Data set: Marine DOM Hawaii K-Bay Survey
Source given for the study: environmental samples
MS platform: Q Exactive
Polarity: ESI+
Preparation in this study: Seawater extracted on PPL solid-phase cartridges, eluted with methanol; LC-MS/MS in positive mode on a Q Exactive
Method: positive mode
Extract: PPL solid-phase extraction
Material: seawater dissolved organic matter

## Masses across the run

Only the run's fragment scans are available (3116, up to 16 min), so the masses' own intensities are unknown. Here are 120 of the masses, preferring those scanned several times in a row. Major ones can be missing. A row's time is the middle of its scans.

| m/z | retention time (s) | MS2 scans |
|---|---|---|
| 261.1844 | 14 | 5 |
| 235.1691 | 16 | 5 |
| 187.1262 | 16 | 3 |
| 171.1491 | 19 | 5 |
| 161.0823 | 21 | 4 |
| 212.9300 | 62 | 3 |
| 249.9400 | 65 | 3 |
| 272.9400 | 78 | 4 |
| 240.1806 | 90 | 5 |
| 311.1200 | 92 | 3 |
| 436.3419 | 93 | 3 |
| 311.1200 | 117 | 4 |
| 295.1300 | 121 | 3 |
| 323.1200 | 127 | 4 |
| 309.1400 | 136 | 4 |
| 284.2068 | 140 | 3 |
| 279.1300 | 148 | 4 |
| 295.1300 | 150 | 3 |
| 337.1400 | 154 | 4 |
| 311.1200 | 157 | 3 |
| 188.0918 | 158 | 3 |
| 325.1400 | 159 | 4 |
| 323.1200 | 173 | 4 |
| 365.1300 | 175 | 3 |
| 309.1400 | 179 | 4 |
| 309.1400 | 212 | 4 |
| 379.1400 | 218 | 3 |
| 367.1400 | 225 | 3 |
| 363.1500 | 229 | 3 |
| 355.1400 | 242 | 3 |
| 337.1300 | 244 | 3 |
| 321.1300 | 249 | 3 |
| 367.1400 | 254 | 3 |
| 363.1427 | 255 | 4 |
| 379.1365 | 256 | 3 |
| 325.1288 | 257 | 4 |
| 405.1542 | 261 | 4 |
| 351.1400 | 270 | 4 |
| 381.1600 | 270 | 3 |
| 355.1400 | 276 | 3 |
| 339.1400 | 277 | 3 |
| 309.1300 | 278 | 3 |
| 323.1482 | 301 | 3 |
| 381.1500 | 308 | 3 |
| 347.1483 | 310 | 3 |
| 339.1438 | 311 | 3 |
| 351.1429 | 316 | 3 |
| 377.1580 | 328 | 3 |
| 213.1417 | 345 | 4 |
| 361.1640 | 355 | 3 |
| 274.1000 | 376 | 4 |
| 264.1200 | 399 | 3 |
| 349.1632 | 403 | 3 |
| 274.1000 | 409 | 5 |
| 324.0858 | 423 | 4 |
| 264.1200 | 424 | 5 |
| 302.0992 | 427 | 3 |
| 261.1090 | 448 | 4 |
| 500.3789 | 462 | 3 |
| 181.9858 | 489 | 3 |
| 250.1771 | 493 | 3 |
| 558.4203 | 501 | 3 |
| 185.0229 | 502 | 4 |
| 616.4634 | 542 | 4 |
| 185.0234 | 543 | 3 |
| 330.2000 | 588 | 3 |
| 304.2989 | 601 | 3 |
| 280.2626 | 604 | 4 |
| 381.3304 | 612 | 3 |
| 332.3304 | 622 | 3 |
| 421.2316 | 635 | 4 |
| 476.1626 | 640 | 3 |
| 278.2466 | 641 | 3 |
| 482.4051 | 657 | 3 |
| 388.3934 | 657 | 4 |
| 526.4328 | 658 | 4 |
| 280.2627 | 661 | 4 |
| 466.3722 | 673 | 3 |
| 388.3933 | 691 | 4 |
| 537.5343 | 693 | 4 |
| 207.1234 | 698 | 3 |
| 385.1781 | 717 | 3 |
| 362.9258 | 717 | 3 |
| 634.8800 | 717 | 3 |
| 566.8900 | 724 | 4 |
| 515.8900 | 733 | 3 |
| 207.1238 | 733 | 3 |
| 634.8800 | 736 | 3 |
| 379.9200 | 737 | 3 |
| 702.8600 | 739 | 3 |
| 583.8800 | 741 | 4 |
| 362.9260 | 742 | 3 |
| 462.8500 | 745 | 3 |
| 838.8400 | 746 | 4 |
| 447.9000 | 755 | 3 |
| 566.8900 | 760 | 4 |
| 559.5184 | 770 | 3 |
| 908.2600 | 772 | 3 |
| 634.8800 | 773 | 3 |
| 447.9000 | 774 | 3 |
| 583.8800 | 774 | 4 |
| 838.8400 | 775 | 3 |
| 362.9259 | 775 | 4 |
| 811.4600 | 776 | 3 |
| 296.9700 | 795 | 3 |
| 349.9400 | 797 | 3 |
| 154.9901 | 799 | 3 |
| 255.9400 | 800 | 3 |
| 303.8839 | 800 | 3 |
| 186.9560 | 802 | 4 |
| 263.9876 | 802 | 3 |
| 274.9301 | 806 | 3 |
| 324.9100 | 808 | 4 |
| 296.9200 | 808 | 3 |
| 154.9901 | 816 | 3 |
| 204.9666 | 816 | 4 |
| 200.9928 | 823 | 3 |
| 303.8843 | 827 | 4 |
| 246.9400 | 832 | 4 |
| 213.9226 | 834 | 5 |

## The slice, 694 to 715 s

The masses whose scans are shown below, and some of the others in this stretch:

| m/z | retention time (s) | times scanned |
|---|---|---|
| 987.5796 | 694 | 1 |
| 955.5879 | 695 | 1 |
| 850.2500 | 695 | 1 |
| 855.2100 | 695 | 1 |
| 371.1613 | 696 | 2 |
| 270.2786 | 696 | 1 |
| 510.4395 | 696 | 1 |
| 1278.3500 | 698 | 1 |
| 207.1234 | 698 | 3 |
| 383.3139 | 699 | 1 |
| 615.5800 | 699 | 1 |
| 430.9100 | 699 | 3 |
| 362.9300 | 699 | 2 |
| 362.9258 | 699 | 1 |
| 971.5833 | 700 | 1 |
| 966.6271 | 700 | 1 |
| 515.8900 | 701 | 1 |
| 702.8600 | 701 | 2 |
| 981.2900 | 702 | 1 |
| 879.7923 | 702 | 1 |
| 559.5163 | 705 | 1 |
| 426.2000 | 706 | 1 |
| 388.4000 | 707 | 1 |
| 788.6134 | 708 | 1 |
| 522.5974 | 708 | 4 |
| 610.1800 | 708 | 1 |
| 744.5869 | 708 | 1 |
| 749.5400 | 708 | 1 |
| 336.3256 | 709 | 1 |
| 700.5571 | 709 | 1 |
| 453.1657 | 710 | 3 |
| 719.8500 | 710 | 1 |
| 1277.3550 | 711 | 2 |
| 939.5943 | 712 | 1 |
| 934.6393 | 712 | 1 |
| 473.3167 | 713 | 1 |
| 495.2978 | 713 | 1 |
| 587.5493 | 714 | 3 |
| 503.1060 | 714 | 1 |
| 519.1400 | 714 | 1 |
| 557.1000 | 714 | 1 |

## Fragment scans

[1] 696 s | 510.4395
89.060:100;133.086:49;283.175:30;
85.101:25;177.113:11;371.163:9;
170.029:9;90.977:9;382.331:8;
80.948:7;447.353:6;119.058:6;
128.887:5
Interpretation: Likely formula C27H56O7 ([M+NH4]+, ion C27H60NO7+).
Chance of each structure for C27H56O7 [M+NH4]+: CCCCCCCCCCCCCCCOCCOCCOCCOCCOCCOCCO 50%; other 50%
Assigned peaks: 283.175 C12H27O7+; 85.101 C6H13+

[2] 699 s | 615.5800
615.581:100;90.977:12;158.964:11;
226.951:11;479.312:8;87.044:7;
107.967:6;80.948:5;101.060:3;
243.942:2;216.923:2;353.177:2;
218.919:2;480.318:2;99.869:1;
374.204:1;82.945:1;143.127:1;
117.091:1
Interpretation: Reads as inorganic or metal-containing ion.

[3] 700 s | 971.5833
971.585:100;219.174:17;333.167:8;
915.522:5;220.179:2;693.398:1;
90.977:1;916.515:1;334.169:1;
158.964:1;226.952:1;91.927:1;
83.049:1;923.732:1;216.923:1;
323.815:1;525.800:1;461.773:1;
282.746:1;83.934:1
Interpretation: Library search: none. Formula: undetermined. Neutral losses: C4H8 to 915.522. Small ions: 83.049 C5H7O+.

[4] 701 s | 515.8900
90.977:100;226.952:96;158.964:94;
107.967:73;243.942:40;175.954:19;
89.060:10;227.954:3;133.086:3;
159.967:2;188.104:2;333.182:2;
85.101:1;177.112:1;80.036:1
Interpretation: Reads as inorganic or metal-containing ion.

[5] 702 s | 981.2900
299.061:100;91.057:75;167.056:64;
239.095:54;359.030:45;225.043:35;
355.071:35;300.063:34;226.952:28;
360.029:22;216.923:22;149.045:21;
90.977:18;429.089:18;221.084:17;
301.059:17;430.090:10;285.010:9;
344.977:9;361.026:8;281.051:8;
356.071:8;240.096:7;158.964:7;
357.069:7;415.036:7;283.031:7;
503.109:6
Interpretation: Reads as siloxane background ion.

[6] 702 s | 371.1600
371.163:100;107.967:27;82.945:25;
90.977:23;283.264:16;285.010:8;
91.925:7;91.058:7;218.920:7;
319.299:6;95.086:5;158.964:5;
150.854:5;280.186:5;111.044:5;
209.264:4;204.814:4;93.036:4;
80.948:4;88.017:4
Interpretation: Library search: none. Formula: undetermined. Small ions: 111.044 C6H7O2+, 95.086 C7H11+.

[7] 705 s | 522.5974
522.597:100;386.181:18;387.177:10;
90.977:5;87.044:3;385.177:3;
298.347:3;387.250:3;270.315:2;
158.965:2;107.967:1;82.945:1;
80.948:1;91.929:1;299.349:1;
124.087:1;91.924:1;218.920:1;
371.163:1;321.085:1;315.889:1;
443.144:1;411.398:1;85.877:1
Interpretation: Ion formula probably C36H76N+. The call may need more than this one scan.

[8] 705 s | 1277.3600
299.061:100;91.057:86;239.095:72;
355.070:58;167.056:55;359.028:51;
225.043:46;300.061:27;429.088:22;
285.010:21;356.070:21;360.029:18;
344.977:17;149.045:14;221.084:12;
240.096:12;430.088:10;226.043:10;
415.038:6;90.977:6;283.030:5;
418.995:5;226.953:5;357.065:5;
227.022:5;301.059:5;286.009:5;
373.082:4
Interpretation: Reads as siloxane background ion.

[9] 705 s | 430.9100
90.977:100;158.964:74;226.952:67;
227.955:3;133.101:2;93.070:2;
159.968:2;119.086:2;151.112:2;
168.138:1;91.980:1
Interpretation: Reads as salt cluster ion.

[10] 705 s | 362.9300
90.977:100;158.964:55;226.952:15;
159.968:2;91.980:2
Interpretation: Reads as salt cluster ion.

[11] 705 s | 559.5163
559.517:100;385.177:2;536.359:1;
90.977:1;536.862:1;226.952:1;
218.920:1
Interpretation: Composition C34H68N2NaO2+; not identified further. Another ion of the same compound would help confirm this.

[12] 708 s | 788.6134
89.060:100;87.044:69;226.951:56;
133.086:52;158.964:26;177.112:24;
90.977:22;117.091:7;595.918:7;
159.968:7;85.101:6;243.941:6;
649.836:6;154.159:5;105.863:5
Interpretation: Likely formula C40H82O13 ([M+NH4]+, ion C40H86NO13+).
Chance of each structure for C40H82O13 [M+NH4]+: CCCCCCCCCCCCCCCCOCCOCCOCCOCCOCCOCCOCCOCCOCCOCCOCCOCCO 45%; CCCCCCCCC(CCCCCC)COCCOCCOCCOCCOCCOCCOCCOCCOCCOCCOCCOCCO 4%; CCCCCCCCCCCCC(CC)COCCOCCOCCOCCOCCOCCOCCOCCOCCOCCOCCOCCO 3%; other 48%
Assigned peaks: 177.112 C8H17O4+; 154.159 C10H20N+; 133.086 C6H13O3+; 117.091 C6H13O2+; 89.060 C4H9O2+; 87.044 C4H7O2+; 85.101 C6H13+

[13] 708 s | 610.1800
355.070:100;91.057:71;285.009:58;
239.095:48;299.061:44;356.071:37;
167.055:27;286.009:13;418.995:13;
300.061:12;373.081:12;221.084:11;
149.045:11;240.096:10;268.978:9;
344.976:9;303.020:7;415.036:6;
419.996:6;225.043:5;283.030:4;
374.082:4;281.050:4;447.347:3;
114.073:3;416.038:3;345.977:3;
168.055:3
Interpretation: Reads as siloxane background ion.

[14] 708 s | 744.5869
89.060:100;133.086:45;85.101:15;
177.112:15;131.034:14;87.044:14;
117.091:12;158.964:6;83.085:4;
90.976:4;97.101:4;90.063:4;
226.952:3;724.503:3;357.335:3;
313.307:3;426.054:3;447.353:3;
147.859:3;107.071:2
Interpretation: [M+NH4]+ of C38H78O12; a weak lead is CCCCCCCCCCCCCCCCOCCOCCOCCOCCOCCOCCOCCOCCOCCOCCOCCO or something close to it.
Assigned peaks: 177.112 C8H17O4+; 133.086 C6H13O3+; 131.034 C5H7O4+; 117.091 C6H13O2+; 89.060 C4H9O2+; 87.044 C4H7O2+; 85.101 C6H13+; 83.085 C6H11+

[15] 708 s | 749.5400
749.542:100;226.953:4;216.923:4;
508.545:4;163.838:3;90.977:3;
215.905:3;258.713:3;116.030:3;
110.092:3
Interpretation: Elutes with scan 14, and together they fit one molecule, C38H78O12, as [M+NH4]+ there and [M+Na]+ here. That would make the ion C38H78NaO12+.

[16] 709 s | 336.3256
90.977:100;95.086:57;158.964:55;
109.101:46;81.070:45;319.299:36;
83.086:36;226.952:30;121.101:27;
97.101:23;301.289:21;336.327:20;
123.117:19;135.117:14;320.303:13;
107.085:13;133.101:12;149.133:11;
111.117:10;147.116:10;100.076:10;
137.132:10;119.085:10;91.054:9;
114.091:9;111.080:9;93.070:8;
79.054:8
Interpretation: Composition C22H42NO+; not identified further.
Assigned peaks: 336.327 C22H42NO+ (precursor); 319.299 C22H39O+ (loss of NH3); 301.289 C22H37+ (loss of H2O + NH3); 149.133 C11H17+; 147.116 C11H15+; 137.132 C10H17+; 135.117 C10H15+; 133.101 C10H13+; 123.117 C9H15+; 121.101 C9H13+; 119.085 C9H11+; 114.091 C6H12NO+; 111.117 C8H15+; 111.080 C7H11O+; 109.101 C8H13+; 107.085 C8H11+; 100.076 C5H10NO+; 97.101 C7H13+; 95.086 C7H11+; 93.070 C7H9+; 91.054 C7H7+; 83.086 C6H11+; 81.070 C6H9+; 79.054 C6H7+

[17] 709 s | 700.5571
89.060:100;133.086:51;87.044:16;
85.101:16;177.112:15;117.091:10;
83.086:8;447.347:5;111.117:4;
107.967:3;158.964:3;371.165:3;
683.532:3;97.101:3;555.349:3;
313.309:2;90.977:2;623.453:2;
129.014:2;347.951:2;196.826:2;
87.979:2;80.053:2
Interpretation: Likely formula C36H74O11 ([M+NH4]+, ion C36H78NO11+). Likely class: Organooxygen compounds.
Chance of each structure for C36H74O11 [M+NH4]+: CCCCCCCCCCCCCCCCOCCOCCOCCOCCOCCOCCOCCOCCOCCOCCO 50%; other 50%
Assigned peaks: 177.112 C8H17O4+; 133.086 C6H13O3+; 117.091 C6H13O2+; 89.060 C4H9O2+; 87.044 C4H7O2+; 85.101 C6H13+; 83.086 C6H11+

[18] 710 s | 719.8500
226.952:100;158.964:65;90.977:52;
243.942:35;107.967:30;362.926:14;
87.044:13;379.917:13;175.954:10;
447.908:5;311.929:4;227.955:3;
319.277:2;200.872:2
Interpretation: Likely salt cluster ion: C9H9NO21Na11+.

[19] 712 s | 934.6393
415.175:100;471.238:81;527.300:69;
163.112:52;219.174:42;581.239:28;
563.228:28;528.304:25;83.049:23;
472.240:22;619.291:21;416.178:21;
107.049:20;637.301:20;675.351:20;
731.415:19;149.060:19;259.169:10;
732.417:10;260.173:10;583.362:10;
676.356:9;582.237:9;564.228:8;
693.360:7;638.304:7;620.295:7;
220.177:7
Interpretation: [M+NH4]+ of C56H84O10, probably CC(C)(C)c1cc(CCC(=O)OCC(CO)(COC(=O)CCc2cc(C(C)(C)C)c(O)c(C(C)(C)C)c2)COC(=O)CCc2cc(C(C)(C)C)c(O)c(C(C)(C)C)c2)cc(C(C)(C)C)c1O.
Chance of each structure for C56H84O10 [M+NH4]+: CC(C)(C)c1cc(CCC(=O)OCC(CO)(COC(=O)CCc2cc(C(C)(C)C)c(O)c(C(C)(C)C)c2)COC(=O)CCc2cc(C(C)(C)C)c(O)c(C(C)(C)C)c2)cc(C(C)(C)C)c1O 75%; other 25%
Assigned peaks: 693.360 C40H53O10+; 637.301 C36H45O10+; 583.362 C35H51O7+; 581.239 C32H37O10+; 527.300 C31H43O7+; 471.238 C27H35O7+; 415.175 C23H27O7+; 259.169 C17H23O2+; 219.174 C15H23O+ (piece *Cc1cc(C(C)(C)C)c(O)c(C(C)(C)C)c1); 163.112 C11H15O+; 149.060 C9H9O2+; 107.049 C7H7O+ hydroxybenzyl; 83.049 C5H7O+

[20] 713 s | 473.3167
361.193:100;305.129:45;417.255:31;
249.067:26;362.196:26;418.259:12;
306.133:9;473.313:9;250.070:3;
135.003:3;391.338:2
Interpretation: Likely formula C29H45O3P ([M+H]+, ion C29H46O3P+).
Chance of each structure for C29H45O3P [M+H]+: CC(C)(C)c1ccc(OP(C)(=O)Oc2ccc(C(C)(C)C)cc2C(C)(C)C)c(C(C)(C)C)c1 25%; bis(2,4-ditert-butylphenyl) methyl phosphite, COP(Oc1ccc(C(C)(C)C)cc1C(C)(C)C)Oc1ccc(C(C)(C)C)cc1C(C)(C)C 14%; Cc1cc(C(C)(C)C)c(OP(O)Oc2ccc(C(C)(C)C)cc2C(C)(C)C)c(C(C)(C)C)c1 11%; other 50%
Assigned peaks: 473.313 C29H46O3P+ (precursor); 417.255 C25H38O3P+ (loss of C4H8); 361.193 C21H30O3P+; 305.129 C17H22O3P+; 249.067 C13H14O3P+

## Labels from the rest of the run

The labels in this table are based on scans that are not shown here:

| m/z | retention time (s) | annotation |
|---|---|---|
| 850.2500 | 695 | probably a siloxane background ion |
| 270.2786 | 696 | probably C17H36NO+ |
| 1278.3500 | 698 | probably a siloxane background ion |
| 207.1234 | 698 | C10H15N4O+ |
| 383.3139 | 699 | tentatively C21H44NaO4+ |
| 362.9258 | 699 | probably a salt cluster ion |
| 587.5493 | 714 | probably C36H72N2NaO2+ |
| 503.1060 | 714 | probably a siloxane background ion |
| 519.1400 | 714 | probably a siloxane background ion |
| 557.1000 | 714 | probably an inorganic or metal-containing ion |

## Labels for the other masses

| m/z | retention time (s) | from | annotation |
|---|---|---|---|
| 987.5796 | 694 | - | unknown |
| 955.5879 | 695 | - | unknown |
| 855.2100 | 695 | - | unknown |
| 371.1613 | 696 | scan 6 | unknown |
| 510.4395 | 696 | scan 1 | probably C27H56O7 [M+NH4]+ |
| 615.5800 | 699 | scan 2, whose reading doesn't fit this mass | unknown |
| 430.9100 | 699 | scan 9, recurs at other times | probably a salt cluster ion (perhaps background, or a peak's tail) |
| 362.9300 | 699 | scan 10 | probably a salt cluster ion |
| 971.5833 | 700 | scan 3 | unknown |
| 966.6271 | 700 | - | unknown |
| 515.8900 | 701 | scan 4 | probably an inorganic or metal-containing ion |
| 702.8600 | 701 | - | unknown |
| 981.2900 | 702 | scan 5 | probably a siloxane background ion |
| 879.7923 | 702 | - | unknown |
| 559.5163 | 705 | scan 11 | probably C34H68N2NaO2+ |
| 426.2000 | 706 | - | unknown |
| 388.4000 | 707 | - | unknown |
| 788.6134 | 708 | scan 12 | probably C40H82O13 [M+NH4]+ |
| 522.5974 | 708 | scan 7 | tentatively C36H76N+ |
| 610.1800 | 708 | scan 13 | probably a siloxane background ion |
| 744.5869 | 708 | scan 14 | tentatively CCCCCCCCCCCCCCCCOCCOCCOCCOCCOCCOCCOCCOCCOCCOCCOCCO or an isomer, C38H78O12 [M+NH4]+, usually a lab contaminant |
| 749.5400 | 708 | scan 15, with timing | probably [M+Na]+ of the molecule that gives 744.5869 (C38H78O12), usually a lab contaminant |
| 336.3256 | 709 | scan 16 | C22H42NO+ |
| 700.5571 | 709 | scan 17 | probably C36H74O11 [M+NH4]+ |
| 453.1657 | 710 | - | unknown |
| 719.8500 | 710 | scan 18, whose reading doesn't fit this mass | unknown |
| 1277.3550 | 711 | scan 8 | probably a siloxane background ion |
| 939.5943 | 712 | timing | probably [M+Na]+ of the molecule that gives 934.6393 (C56H84O10), usually a lab contaminant |
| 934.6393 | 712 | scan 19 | likely CC(C)(C)c1cc(CCC(=O)OCC(CO)(COC(=O)CCc2cc(C(C)(C)C)c(O)c(C(C)(C)C)c2)COC(=O)CCc2cc(C(C)(C)C)c(O)c(C(C)(C)C)c2)cc(C(C)(C)C)c1O, C56H84O10 [M+NH4]+, usually a lab contaminant |
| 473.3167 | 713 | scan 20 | probably C29H45O3P [M+H]+ |
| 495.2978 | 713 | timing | probably [M+Na]+ of the molecule that gives 473.3167 (C29H45O3P) |

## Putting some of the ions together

- At 708 s, 2 masses probably come from one molecule, tentatively CCCCCCCCCCCCCCCCOCCOCCOCCOCCOCCOCCOCCOCCOCCOCCOCCO or an isomer (C38H78O12), usually a lab contaminant: 744.5869 [M+NH4]+ and 749.5400 [M+Na]+.
- At 712 s, 2 masses probably come from one molecule, likely CC(C)(C)c1cc(CCC(=O)OCC(CO)(COC(=O)CCc2cc(C(C)(C)C)c(O)c(C(C)(C)C)c2)COC(=O)CCc2cc(C(C)(C)C)c(O)c(C(C)(C)C)c2)cc(C(C)(C)C)c1O (C56H84O10), usually a lab contaminant: 934.6393 [M+NH4]+ and 939.5943 [M+Na]+.
- At 713 s, 2 masses probably come from one molecule, C29H45O3P: 473.3167 [M+H]+ and 495.2978 [M+Na]+.